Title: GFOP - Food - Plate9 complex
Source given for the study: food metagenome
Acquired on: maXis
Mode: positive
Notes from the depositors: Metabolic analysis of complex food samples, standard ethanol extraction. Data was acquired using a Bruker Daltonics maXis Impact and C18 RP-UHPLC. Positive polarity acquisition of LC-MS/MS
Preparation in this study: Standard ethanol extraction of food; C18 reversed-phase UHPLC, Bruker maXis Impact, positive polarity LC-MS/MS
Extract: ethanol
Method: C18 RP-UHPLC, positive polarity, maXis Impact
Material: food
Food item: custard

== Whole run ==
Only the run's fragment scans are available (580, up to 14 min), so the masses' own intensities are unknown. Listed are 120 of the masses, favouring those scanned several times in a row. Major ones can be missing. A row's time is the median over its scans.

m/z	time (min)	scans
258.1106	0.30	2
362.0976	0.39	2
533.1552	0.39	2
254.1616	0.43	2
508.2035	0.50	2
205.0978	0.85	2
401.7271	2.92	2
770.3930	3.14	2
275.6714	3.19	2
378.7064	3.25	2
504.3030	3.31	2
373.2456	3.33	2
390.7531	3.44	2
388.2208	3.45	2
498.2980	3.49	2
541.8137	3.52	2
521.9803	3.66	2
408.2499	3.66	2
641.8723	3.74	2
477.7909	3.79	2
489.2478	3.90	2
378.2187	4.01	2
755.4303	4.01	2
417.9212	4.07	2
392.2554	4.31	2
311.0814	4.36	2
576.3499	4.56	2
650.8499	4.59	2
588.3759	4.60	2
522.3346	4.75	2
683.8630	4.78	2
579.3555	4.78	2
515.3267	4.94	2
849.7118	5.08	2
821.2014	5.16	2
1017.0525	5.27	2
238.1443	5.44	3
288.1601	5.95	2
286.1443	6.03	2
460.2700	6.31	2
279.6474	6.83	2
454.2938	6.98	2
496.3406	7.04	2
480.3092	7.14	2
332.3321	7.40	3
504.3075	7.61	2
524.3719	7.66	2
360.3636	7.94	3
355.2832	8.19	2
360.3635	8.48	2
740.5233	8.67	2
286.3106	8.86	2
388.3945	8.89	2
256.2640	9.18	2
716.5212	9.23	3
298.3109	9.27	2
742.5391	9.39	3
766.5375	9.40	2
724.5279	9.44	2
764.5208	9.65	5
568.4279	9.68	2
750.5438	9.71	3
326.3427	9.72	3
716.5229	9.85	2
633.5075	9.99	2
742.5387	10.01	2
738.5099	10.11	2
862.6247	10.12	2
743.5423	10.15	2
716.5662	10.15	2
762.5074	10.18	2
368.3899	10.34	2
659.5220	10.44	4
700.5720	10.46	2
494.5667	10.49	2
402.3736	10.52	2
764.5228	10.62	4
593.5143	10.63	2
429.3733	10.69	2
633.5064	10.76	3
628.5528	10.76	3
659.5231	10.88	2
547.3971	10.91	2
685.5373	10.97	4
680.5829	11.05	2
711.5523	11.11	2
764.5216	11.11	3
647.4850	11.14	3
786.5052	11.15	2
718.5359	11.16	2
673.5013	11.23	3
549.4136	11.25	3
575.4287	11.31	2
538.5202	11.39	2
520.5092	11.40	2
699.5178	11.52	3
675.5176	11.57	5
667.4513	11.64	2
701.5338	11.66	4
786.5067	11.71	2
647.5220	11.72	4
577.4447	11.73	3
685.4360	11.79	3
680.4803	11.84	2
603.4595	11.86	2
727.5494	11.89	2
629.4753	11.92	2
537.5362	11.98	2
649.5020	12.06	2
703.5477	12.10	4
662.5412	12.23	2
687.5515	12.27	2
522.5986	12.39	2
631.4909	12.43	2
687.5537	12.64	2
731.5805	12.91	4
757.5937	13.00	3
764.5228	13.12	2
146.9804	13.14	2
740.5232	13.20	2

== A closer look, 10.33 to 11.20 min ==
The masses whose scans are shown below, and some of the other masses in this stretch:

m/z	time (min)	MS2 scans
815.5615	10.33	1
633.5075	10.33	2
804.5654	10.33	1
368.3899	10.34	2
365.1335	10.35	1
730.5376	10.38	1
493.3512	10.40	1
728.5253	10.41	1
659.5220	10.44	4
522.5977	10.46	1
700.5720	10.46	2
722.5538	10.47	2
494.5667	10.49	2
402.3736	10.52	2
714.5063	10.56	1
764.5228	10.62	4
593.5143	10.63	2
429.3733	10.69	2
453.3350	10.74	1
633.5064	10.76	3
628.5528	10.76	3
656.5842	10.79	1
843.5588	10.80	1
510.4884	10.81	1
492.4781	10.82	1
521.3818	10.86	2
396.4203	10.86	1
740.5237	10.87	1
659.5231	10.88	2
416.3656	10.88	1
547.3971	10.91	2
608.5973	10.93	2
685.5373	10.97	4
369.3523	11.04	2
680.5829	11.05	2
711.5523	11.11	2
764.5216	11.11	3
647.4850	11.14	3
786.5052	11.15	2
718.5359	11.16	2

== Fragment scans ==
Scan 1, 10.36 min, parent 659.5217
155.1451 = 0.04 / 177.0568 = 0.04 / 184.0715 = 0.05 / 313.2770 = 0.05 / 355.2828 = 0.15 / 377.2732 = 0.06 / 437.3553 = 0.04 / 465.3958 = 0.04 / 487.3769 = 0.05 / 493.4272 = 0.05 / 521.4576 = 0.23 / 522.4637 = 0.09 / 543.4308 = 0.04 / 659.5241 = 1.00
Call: Ion C39H72NaO6+, likely [M+Na]+ of C39H72O6; structure open. (p = 0.91).
Peaks: m/z 355.2828 C19H40NaO4+ | m/z 465.3958 C29H53O4+ | m/z 487.3769 C29H52NaO4+ | m/z 493.4272 C31H57O4+ | m/z 521.4576 C33H61O4+ | m/z 659.5241 C39H72NaO6+ precursor

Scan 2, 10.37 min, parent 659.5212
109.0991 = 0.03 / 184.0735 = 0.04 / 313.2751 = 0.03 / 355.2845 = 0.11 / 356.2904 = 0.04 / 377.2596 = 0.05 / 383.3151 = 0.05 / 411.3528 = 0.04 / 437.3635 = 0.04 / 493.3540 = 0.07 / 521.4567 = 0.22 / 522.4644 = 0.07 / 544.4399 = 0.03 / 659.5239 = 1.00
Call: Ion C39H72NaO6+, likely [M+Na]+ of C39H72O6; structure open. This scan alone may not settle the call. (p = 0.72).
Peaks: m/z 313.2751 C19H37O3+ | m/z 355.2845 C21H39O4+ | m/z 437.3635 C27H49O4+ | m/z 659.5239 C39H72NaO6+ precursor

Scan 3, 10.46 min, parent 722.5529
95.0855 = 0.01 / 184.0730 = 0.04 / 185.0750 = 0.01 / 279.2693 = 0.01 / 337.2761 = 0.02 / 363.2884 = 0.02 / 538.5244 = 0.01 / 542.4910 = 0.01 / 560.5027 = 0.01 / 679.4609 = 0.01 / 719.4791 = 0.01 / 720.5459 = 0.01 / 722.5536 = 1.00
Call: Precursor loses C6H12O6 to 542.4910. By mass alone: 95.0855 C7H11+.

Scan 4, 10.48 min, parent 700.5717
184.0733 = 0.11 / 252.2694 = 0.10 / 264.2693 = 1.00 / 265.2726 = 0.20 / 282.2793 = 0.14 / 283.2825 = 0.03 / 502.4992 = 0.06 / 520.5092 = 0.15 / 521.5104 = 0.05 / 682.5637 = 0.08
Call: Level 3: HexCer 18:1;O2/16:0 | C40H77NO8 | [M+H]+.
Peaks: m/z 252.2694 C17H34N+ | m/z 264.2693 C18H34N+ | m/z 282.2793 C18H36NO+ | m/z 502.4992 C34H64NO+ | m/z 520.5092 C34H66NO2+ | m/z 682.5637 C40H76NO7+ loss of H2O

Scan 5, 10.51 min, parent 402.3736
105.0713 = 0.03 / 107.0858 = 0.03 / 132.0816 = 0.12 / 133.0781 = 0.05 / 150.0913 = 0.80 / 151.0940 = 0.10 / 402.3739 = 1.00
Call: Ion C27H48NO+, likely [M+H]+ of C27H47NO; structure open. (p = 0.78).
Peaks: m/z 132.0816 C9H10N+ | m/z 150.0913 C9H12NO+ | m/z 402.3739 C27H48NO+ precursor
Ranked candidates for C27H47NO [M+H]+: N-octadecyl-3-phenylpropanamide, CCCCCCCCCCCCCCCCCCNC(=O)CCc1ccccc1: 0.18 | CCCCCCCCCCCCCCCCCCNC(=O)c1ccc(CC)cc1 (in silico): 0.11 | not listed: 0.71

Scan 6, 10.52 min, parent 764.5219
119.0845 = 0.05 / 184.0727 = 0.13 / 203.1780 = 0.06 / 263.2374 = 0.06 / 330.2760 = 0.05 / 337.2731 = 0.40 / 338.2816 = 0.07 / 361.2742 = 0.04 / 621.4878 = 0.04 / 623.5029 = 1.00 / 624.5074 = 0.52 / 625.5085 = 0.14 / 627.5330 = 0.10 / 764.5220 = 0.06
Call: Ion formula C43H75NO8P+; adduct and structure open.

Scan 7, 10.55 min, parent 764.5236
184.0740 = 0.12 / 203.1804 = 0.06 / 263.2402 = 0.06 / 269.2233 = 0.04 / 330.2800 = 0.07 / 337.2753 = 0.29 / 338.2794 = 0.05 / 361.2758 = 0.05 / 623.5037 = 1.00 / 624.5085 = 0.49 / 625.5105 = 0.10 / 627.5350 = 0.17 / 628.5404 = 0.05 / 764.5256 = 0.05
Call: Ion formula C43H75NO8P+; adduct and structure open. (p = 1.00).
Peaks: m/z 184.0740 C5H15NO4P+ | m/z 203.1804 C15H23+ | m/z 330.2800 C22H36NO+ | m/z 337.2753 C21H37O3+ | m/z 361.2758 C23H37O3+ | m/z 623.5037 C41H67O4+ | m/z 627.5350 C41H71O4+ | m/z 764.5256 C43H75NO8P+ precursor

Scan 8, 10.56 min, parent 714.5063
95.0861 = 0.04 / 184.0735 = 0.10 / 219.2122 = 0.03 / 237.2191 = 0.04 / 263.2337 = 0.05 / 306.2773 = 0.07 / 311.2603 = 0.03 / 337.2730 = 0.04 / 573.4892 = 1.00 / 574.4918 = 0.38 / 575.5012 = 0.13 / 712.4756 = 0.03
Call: Ion formula C39H73NO8P+; adduct and structure open. (p = 1.00). Class: Glycerophospholipids.
Peaks: m/z 95.0861 C7H11+ | m/z 184.0735 C5H15NO4P+ | m/z 573.4892 C37H65O4+

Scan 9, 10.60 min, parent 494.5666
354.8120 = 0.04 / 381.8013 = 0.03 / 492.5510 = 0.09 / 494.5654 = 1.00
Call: Ion formula C34H72N+; adduct and structure open.

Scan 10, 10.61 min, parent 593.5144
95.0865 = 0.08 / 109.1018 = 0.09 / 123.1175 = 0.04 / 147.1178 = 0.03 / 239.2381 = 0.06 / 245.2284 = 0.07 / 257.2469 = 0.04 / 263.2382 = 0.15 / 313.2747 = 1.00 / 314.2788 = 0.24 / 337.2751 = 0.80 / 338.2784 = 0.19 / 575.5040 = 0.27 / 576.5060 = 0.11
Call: Ion C37H69O5+, likely [M+H]+ of C37H68O5; structure open. (p = 1.00). Class: Glycerolipids.
Peaks: m/z 95.0865 C7H11+ | m/z 109.1018 C8H13+ | m/z 239.2381 C16H31O+ | m/z 263.2382 C18H31O+ | m/z 313.2747 C19H37O3+ | m/z 337.2751 C21H37O3+ | m/z 575.5040 C37H67O4+ loss of H2O

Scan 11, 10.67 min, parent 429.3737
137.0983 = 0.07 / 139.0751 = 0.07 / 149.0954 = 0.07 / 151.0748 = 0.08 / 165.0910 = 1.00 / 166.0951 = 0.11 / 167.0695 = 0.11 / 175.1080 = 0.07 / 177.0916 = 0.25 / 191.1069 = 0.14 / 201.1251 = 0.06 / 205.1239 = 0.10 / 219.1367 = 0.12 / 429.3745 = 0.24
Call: Ion formula C29H49O2+; adduct and structure open. This scan alone may not settle the call. (p = 0.94).
Peaks: m/z 139.0751 C8H11O2+ | m/z 151.0748 C9H11O2+ | m/z 165.0910 C10H13O2+ | m/z 177.0916 C11H13O2+ | m/z 191.1069 C12H15O2+ | m/z 429.3745 C29H49O2+ precursor

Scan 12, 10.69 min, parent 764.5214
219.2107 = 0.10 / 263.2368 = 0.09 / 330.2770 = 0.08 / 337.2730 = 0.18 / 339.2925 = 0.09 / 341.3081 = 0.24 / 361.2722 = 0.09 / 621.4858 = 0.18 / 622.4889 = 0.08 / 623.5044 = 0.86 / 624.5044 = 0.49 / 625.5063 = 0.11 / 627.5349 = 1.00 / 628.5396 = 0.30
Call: Ion formula C43H75NO8P+; adduct and structure open. This scan alone may not settle the call. (p = 0.91).
Peaks: m/z 219.2107 C16H27+ | m/z 263.2368 C18H31O+ | m/z 341.3081 C24H39N+• | m/z 621.4858 C34H70O7P+ | m/z 623.5044 C41H67O4+ | m/z 627.5349 C41H71O4+

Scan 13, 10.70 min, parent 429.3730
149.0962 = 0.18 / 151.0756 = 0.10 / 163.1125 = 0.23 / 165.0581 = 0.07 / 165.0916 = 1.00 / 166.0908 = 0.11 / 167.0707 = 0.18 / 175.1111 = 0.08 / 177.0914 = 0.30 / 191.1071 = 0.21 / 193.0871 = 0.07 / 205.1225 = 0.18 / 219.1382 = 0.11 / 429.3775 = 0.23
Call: Ion formula C29H49O2+; adduct and structure open. (p = 0.98).
Peaks: m/z 149.0962 C10H13O+ | m/z 151.0756 C9H11O2+ | m/z 163.1125 C11H15O+ | m/z 165.0916 C10H13O2+ | m/z 177.0914 C11H13O2+ | m/z 191.1071 C12H15O2+ | m/z 205.1225 C13H17O2+ | m/z 219.1382 C14H19O2+ | m/z 429.3775 C29H49O2+ precursor
Ranked candidates for C29H48O2 [M+H]+: Cc1c(C)c2c(c(C)c1O)CCC(C)(C=CCC(C)CCCC(C)CCCC(C)C)O2: 0.26 | not listed: 0.74

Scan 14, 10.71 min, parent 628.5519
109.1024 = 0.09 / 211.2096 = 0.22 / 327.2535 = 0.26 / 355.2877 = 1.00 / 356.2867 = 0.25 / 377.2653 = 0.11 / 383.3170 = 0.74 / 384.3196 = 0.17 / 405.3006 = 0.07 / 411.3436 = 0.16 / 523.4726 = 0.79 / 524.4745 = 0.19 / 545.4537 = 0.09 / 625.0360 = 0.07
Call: Ion formula C37H74NO6+; adduct and structure open. Another ion of the same compound would help confirm this.

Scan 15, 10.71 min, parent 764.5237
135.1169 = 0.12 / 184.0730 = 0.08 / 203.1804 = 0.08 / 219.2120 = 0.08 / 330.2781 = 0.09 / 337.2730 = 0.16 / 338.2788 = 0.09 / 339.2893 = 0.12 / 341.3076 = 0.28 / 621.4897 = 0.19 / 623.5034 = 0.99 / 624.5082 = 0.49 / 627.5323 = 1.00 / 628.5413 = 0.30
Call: Ion formula C43H75NO8P+; adduct and structure open. This scan alone may not settle the call.

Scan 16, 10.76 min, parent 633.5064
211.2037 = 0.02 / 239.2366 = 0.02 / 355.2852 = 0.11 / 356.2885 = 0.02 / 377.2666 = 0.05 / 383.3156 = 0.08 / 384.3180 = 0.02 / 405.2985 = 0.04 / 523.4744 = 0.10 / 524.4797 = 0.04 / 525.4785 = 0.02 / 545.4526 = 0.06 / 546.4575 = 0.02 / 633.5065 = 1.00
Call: Ion C37H70NaO6+, likely [M+Na]+ of C37H70O6; structure open. (p = 1.00).
Peaks: m/z 239.2366 C16H31O+ | m/z 355.2852 C21H39O4+ | m/z 377.2666 C21H38NaO4+ | m/z 383.3156 C23H43O4+ | m/z 405.2985 C23H42NaO4+ | m/z 523.4744 C33H63O4+ | m/z 633.5065 C37H70NaO6+ precursor

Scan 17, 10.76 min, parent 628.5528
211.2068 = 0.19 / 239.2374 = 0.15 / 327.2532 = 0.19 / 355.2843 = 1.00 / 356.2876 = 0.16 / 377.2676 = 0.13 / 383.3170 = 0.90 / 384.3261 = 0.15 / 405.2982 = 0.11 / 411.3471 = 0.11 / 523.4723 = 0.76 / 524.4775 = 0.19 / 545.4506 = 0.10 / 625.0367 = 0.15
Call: Comes out with scan 16, and together they fit one molecule, C37H70O6, as [M+Na]+ there and [M+NH4]+ here. The ion is then C37H74NO6+.
Peaks: m/z 211.2068 C14H27O+ | m/z 239.2374 C16H31O+ | m/z 327.2532 C19H35O4+ | m/z 355.2843 C21H39O4+ | m/z 383.3170 C23H43O4+ | m/z 411.3471 C25H47O4+ | m/z 523.4723 C33H63O4+

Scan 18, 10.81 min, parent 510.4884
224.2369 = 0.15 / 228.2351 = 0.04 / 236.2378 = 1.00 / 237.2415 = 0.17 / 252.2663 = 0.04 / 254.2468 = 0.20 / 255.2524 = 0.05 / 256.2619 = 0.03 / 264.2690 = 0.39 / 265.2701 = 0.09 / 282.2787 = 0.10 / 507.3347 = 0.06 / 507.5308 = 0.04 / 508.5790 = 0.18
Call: Cer 32:1;O2, C32H63NO3, [M+H]+; ceramide by its class-specific fragments.
Peaks: m/z 224.2369 C15H30N+ | m/z 236.2378 C16H30N+ | m/z 264.2690 C18H34N+ | m/z 282.2787 C18H36NO+

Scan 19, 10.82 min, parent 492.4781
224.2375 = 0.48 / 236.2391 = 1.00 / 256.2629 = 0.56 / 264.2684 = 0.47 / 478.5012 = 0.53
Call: Elutes with scan 18, and the two masses fit one molecule, C32H63NO3, as [M+H]+ there and [M+H-H2O]+ here. ceramide; Cer 32:1;O2; C32H63NO3; [M+H-H2O]+.
Peaks: m/z 224.2375 C15H30N+ | m/z 264.2684 C18H34N+

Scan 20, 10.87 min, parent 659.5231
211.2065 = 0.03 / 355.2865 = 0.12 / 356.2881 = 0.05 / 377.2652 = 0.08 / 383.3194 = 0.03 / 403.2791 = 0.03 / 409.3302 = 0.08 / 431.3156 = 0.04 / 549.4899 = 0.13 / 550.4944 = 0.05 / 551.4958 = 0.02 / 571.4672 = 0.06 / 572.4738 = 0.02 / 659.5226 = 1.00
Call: Best ion formula, uncertain: C39H72NaO6+.

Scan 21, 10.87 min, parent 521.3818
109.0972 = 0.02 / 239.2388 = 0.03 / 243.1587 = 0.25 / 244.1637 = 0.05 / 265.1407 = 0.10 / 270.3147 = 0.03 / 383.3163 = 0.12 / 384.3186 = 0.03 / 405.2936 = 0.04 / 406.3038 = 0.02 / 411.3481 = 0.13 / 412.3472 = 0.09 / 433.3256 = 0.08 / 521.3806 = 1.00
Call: Ion C29H54NaO6+, likely [M+Na]+ of C29H54O6; structure open. (p = 0.92). Class: Glycerolipids. This scan alone may not settle the call.
Peaks: m/z 243.1587 C13H23O4+ | m/z 265.1407 C13H22NaO4+ | m/z 383.3163 C23H43O4+ | m/z 411.3481 C25H47O4+ | m/z 521.3806 C29H54NaO6+ precursor

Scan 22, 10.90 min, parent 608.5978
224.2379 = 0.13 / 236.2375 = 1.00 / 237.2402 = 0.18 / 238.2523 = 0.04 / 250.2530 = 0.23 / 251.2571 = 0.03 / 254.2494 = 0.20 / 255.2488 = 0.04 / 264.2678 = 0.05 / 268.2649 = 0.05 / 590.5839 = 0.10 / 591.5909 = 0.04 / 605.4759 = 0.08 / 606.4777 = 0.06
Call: Formula candidates: C39H78NO3+ 0.88. The first would be C39H77NO3 as [M+H]+. If C39H78NO3+: fragments: 268.2649 C17H34NO+, 250.2530 C17H32N+, 236.2375 C16H30N+, 224.2379 C15H30N+.

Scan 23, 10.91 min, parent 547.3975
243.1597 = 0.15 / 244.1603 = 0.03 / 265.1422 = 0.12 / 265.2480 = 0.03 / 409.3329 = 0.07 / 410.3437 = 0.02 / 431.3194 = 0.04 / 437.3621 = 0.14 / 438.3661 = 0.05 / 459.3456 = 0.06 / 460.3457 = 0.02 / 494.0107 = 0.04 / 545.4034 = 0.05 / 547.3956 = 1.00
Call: Best ion formula, uncertain: C31H56NaO6+.
Peaks: m/z 243.1597 C13H23O4+ | m/z 265.1422 C13H22NaO4+ | m/z 409.3329 C25H45O4+ | m/z 459.3456 C27H48NaO4+ loss of C4H8O2 | m/z 547.3956 C31H56NaO6+ precursor

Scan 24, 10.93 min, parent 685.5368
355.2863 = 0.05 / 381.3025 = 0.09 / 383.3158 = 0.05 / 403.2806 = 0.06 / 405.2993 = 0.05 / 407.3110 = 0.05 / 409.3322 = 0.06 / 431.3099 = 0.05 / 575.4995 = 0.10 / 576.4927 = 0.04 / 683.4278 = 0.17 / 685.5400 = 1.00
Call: Best ion formula, uncertain: C41H74NaO6+.

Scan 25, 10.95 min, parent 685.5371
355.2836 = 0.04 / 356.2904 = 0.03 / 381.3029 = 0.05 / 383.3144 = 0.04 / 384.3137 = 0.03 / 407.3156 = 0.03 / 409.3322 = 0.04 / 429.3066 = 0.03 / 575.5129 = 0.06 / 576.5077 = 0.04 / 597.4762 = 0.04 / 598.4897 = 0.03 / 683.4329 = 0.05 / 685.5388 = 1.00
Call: Best ion formula, uncertain: C41H74NaO6+. This scan alone may not settle the call.

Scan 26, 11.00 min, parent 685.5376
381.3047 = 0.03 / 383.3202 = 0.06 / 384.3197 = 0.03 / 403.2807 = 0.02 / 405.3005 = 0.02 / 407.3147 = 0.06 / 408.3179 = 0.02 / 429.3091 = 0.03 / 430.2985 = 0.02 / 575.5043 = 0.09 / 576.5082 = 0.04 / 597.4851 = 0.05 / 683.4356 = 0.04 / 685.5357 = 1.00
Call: Best ion formula, uncertain: C41H74NaO6+.

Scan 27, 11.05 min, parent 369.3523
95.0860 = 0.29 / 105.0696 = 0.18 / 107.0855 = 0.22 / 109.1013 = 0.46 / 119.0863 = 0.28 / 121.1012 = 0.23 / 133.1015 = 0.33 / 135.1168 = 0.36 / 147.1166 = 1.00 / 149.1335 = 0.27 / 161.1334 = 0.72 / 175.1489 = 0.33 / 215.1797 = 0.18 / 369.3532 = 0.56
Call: Ion formula C27H45+; adduct and structure open. (p = 1.00).
Peaks: m/z 95.0860 C7H11+ | m/z 105.0696 C8H9+ | m/z 107.0855 C8H11+ | m/z 109.1013 C8H13+ | m/z 119.0863 C9H11+ | m/z 121.1012 C9H13+ | m/z 133.1015 C10H13+ | m/z 135.1168 C10H15+ | m/z 147.1166 C11H15+ | m/z 149.1335 C11H17+ | m/z 161.1334 C12H17+ | m/z 175.1489 C13H19+ | m/z 215.1797 C16H23+ | m/z 369.3532 C27H45+ precursor

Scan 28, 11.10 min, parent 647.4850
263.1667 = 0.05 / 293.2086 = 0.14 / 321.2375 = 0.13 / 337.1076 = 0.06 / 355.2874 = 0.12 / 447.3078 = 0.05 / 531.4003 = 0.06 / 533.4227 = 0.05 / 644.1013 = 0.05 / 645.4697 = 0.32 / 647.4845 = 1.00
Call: Best ion formula, uncertain: C37H68NaO7+. This scan alone may not settle the call.

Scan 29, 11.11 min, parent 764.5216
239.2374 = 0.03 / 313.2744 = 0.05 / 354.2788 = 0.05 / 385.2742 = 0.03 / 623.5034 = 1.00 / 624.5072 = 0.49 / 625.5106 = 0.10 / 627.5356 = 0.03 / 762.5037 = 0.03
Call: PE 38:6, C43H74NO8P, [M+H]+; phosphatidylethanolamine by its class-specific fragments.
Peaks: m/z 313.2744 C19H37O3+ | m/z 354.2788 C24H36NO+

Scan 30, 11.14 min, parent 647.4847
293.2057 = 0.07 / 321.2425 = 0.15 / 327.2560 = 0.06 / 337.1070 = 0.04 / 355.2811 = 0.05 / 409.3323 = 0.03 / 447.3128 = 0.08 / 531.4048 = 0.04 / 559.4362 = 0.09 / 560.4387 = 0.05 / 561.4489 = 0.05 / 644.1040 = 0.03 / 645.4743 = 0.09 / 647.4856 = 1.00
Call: Best ion formula, uncertain: C37H68NaO7+.

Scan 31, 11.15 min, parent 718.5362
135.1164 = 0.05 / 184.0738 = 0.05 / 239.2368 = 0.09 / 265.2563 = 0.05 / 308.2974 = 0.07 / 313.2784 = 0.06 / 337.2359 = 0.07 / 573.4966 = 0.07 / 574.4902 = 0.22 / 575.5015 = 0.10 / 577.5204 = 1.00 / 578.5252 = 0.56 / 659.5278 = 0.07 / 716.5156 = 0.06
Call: Ion formula C39H77NO8P+; adduct and structure open. (p = 1.00).
Peaks: m/z 135.1164 C10H15+ | m/z 184.0738 C5H15NO4P+ | m/z 239.2368 C16H31O+ | m/z 577.5204 C37H69O4+

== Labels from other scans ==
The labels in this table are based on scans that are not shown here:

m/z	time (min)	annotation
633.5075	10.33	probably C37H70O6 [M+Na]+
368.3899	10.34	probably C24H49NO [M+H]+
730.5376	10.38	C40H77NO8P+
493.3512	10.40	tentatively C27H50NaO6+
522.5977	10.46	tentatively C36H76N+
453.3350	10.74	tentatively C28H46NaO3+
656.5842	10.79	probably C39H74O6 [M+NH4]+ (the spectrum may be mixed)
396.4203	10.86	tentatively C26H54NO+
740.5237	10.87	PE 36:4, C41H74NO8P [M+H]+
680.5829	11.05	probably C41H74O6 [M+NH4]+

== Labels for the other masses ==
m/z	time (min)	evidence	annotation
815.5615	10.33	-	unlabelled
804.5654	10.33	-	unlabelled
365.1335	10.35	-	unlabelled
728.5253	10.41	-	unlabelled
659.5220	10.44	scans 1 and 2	probably C39H72O6 [M+Na]+
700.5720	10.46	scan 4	HexCer 18:1;O2/16:0, C40H77NO8 [M+H]+
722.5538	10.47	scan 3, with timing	probably [M+Na]+ of the molecule that gives 700.5720 (HexCer 18:1;O2/16:0)
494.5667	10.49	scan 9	probably C34H72N+
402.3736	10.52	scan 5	probably C27H47NO [M+H]+
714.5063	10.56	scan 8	C39H73NO8P+
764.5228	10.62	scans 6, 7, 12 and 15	probably C43H75NO8P+
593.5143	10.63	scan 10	probably C37H68O5 [M+H]+
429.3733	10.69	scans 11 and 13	probably C29H49O2+
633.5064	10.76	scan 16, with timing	probably [M+Na]+ of the molecule that gives 628.5528 (C37H70O6)
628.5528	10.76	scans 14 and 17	probably C37H70O6 [M+NH4]+
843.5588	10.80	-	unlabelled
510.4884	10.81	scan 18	Cer 32:1;O2, C32H63NO3 [M+H]+
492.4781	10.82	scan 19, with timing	probably [M+H-H2O]+ of the molecule that gives 510.4884 (Cer 32:1;O2)
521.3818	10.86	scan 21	probably C29H54O6 [M+Na]+
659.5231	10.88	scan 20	tentatively C39H72NaO6+
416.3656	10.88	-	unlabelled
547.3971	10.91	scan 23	tentatively C31H56NaO6+
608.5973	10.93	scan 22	unlabelled
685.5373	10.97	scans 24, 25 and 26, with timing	probably [M+Na]+ of the molecule that gives 680.5829 (C41H74O6)
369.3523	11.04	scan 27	C27H45+
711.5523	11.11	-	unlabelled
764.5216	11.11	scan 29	PE 38:6, C43H74NO8P [M+H]+
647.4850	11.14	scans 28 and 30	tentatively C37H68NaO7+
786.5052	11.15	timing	probably [M+Na]+ of the molecule that gives 764.5216 (PE 38:6)
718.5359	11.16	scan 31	C39H77NO8P+

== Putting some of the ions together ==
- At 10.46 min, 2 masses probably come from one molecule, HexCer 18:1;O2/16:0 (C40H77NO8): 700.5720 [M+H]+ and 722.5538 [M+Na]+.
- At 10.76 min, 2 masses probably come from one molecule, C37H70O6: 628.5528 [M+NH4]+ and 633.5064 [M+Na]+.
- At 10.81 min, 2 masses probably come from one molecule, Cer 32:1;O2 (C32H63NO3): 510.4884 [M+H]+ and 492.4781 [M+H-H2O]+.
- At 11.05 min, 2 masses probably come from one molecule, C41H74O6: 680.5829 [M+NH4]+ and 685.5373 [M+Na]+.
- At 11.11 min, 2 masses probably come from one molecule, PE 38:6 (C43H74NO8P): 764.5216 [M+H]+ and 786.5052 [M+Na]+.